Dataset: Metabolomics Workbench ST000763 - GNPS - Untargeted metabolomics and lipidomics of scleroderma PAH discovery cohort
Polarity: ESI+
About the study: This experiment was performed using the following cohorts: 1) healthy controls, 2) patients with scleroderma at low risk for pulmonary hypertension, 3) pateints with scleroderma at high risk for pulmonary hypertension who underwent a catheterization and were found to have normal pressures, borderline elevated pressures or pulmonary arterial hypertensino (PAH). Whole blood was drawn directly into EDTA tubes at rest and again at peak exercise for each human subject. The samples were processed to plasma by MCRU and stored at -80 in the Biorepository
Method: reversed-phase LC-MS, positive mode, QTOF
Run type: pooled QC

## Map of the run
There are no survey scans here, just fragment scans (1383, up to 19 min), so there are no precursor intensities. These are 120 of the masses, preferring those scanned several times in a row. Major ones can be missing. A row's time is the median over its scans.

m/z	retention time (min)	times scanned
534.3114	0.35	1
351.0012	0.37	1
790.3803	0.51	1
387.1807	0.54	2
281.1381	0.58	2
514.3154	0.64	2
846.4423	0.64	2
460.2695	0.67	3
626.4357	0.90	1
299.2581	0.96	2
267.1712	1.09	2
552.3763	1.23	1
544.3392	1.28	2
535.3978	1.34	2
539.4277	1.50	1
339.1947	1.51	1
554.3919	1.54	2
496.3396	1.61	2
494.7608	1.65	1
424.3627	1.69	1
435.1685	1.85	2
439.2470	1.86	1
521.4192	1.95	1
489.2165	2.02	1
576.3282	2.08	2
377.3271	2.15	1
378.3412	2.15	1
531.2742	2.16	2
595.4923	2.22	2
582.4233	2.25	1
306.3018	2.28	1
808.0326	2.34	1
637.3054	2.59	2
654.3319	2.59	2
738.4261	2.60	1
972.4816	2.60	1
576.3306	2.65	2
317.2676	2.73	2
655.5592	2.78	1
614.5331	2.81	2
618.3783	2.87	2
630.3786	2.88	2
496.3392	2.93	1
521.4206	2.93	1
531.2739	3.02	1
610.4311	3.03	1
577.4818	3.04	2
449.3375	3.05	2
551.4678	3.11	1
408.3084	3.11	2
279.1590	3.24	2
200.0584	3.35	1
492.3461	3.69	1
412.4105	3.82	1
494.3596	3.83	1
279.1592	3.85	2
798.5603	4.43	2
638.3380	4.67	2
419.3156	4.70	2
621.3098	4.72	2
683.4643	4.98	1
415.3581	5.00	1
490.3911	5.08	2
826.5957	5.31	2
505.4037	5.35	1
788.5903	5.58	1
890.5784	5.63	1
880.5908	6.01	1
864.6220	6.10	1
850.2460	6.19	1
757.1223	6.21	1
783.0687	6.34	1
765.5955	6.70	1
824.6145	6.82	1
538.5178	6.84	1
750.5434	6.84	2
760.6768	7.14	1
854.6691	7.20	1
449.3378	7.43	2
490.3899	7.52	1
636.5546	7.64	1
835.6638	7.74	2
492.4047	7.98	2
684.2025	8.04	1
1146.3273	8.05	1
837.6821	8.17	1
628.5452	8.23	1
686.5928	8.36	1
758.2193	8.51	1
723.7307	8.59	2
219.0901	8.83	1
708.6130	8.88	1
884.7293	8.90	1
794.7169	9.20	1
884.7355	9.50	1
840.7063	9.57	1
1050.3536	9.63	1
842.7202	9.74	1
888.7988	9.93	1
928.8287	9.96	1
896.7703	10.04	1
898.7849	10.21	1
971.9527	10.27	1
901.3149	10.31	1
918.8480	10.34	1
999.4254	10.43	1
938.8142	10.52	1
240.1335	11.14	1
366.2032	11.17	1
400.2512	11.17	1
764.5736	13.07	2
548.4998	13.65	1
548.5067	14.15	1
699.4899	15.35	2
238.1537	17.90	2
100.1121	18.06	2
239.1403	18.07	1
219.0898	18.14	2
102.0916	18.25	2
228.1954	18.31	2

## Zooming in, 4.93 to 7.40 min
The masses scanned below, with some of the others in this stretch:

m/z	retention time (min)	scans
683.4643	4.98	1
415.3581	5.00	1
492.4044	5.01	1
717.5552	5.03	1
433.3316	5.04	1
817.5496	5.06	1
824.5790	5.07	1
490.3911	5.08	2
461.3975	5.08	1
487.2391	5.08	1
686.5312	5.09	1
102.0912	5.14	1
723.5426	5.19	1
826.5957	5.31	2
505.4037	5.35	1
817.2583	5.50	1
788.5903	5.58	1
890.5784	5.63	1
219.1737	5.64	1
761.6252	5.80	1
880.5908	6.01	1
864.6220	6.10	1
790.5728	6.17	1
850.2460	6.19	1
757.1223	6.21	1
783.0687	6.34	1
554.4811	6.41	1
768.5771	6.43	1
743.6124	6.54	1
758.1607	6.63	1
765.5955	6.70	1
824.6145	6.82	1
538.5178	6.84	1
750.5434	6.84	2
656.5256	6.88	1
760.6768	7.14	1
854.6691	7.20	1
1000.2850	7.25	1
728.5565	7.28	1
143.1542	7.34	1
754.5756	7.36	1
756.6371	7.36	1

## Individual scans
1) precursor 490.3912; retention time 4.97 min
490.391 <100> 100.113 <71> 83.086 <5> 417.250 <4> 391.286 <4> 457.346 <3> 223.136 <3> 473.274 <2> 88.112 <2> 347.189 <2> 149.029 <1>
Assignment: Likely formula C30H51NO4 ([M+H]+, ion C30H52NO4+). (p = 0.85).
Peaks: m/z 83.086 C6H11+; m/z 100.113 C6H14N+; m/z 391.286 C24H39O4+ loss of C6H13N; m/z 490.391 precursor

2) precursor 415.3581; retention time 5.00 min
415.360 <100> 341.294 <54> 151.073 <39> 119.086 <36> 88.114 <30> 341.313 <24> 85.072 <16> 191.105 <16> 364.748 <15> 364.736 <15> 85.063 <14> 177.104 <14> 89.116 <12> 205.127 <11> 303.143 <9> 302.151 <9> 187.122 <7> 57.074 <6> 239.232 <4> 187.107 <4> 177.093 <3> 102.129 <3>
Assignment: Best ion formula, uncertain: C28H47O2+. This scan alone may not settle the call.

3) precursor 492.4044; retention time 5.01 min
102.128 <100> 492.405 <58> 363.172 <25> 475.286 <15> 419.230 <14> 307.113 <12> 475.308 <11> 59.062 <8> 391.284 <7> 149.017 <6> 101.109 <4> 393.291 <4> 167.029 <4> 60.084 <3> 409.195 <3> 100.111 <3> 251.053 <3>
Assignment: Best ion formula, uncertain: C30H54NO4+. This spectrum alone may not be enough to confirm it. (p = 0.63).
Peaks: m/z 391.284 C24H39O4+ loss of C6H15N; m/z 492.405 precursor

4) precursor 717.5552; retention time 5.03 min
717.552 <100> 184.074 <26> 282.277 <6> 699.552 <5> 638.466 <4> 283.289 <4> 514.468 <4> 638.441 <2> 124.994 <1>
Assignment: Best ion formula, uncertain: C39H78N2O7P+. (p = 0.61).
Peaks: m/z 184.074 C5H15NO4P+; m/z 638.466 C37H67O6P+•; m/z 717.552 precursor

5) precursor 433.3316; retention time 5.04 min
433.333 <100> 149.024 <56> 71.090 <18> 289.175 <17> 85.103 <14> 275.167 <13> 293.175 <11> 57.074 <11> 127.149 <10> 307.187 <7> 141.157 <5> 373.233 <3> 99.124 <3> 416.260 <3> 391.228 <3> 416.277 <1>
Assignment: Ion formula C27H45O4+; adduct and structure open. This scan alone may not settle the call.

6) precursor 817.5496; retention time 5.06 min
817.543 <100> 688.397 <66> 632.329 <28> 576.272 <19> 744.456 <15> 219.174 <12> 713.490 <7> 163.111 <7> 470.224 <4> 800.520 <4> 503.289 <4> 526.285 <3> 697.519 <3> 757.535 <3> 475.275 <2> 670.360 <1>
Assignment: Best ion formula, uncertain: C48H73N4O7+. This scan alone may not settle the call. (p = 0.63).
Peaks: m/z 163.111 C11H15O+; m/z 219.174 C15H23O+; m/z 576.272 C32H38N3O7+; m/z 688.397 C40H54N3O7+ loss of C8H19N; m/z 744.456 C44H62N3O7+ loss of C4H11N; m/z 800.520 C48H70N3O7+ loss of NH3; m/z 817.543 precursor

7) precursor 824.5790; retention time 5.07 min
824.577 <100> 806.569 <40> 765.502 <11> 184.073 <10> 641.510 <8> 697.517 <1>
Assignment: Tentatively the lipid PC 38:5;O (C46H82NO9P, [M+H]+). (p = 0.59).
Peaks: m/z 184.073 C5H15NO4P+; m/z 806.569 C46H81NO8P+ loss of H2O; m/z 824.577 precursor

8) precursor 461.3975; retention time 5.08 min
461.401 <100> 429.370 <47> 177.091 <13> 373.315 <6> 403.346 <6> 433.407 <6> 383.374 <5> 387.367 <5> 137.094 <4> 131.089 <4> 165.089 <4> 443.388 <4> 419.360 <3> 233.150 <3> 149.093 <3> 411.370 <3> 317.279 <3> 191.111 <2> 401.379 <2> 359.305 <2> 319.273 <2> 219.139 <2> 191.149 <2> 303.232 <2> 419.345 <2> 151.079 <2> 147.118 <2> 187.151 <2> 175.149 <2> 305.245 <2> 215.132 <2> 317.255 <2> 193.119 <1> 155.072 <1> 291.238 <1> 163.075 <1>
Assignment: Ion formula C30H53O3+; adduct and structure open. This scan alone may not settle the call.

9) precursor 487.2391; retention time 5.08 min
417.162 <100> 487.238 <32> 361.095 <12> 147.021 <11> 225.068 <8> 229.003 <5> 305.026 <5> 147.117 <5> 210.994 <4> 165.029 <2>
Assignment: Likely formula C24H40O6P2 ([M+H]+, ion C24H41O6P2+). (p = 0.77).
Possible structures for C24H40O6P2 [M+H]+ (probability): 0.20 CC(C)(C)COP1OCC2(CO1)COP(Oc1ccc(C(C)(C)C)cc1C(C)(C)C)OC2 (in silico); 0.80 not listed
Peaks: m/z 147.021 C5H8O3P+; m/z 147.117 C11H15+; m/z 225.068 C11H14O3P+; m/z 229.003 C5H11O6P2+; m/z 417.162 C19H31O6P2+ loss of C5H10; m/z 487.238 precursor

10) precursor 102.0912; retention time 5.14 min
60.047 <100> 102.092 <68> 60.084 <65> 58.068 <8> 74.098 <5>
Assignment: Best ion formula, uncertain: C5H12NO+.

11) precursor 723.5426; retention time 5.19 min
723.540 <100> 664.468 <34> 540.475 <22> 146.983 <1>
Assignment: Tentatively the lipid SM 34:2;O2 (C39H77N2O6P, [M+Na]+). (p = 0.55).
Peaks: m/z 664.468 C36H68NNaO6P+ loss of C3H9N; m/z 723.540 precursor

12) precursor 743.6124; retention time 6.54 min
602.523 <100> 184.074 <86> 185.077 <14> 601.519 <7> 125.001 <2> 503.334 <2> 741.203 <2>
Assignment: Formula candidates: C42H83N2O8+, score 0.12. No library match.

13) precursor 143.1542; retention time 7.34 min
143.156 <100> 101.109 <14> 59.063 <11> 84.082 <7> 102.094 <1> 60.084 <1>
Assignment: Best ion formula, uncertain: C8H19N2+. This spectrum alone may not be enough to confirm it.

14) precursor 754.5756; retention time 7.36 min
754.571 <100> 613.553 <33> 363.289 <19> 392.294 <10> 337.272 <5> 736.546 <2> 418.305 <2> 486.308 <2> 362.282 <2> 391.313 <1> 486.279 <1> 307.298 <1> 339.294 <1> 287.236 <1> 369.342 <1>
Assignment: Tentatively the lipid PE O-38:4 (C43H80NO7P, [M+H]+). (p = 0.58).
Peaks: m/z 362.282 C19H41NO3P+; m/z 363.289 C23H39O3+; m/z 613.553 C41H73O3+ loss of C2H8NO4P; m/z 754.571 precursor

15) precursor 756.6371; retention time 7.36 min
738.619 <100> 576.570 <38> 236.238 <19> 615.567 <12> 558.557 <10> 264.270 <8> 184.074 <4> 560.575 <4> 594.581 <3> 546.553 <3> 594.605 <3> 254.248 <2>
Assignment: Ion formula C44H86NO8+; adduct and structure open.

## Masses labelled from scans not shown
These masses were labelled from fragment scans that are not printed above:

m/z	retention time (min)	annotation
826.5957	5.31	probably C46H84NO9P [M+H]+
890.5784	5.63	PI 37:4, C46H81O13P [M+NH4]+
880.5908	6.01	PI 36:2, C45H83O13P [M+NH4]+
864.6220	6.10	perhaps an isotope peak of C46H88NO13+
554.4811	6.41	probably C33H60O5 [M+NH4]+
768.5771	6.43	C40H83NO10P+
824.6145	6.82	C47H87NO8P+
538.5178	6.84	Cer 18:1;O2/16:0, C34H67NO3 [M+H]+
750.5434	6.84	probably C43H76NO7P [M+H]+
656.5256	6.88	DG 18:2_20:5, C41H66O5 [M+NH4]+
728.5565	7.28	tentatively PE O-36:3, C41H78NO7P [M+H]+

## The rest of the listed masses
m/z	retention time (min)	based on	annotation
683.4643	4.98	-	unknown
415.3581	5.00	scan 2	tentatively C28H47O2+
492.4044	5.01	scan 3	tentatively C30H54NO4+
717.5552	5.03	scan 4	tentatively C39H78N2O7P+
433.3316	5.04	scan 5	probably C27H45O4+
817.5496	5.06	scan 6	tentatively C48H73N4O7+
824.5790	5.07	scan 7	tentatively PC 38:5;O, C46H82NO9P [M+H]+
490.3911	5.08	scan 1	probably C30H51NO4 [M+H]+
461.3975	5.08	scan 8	probably C30H53O3+
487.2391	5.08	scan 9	probably C24H40O6P2 [M+H]+
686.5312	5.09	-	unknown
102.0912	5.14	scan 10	tentatively C5H12NO+
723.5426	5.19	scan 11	tentatively SM 34:2;O2, C39H77N2O6P [M+Na]+
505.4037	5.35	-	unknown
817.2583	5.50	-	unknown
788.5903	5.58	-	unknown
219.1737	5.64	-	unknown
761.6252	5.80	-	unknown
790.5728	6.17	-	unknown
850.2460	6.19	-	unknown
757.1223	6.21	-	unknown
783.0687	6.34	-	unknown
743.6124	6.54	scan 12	unknown
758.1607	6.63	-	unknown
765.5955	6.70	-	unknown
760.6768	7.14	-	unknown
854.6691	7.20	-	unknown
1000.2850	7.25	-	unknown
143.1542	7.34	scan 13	tentatively C8H19N2+
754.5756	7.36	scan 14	tentatively PE O-38:4, C43H80NO7P [M+H]+
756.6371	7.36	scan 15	probably C44H86NO8+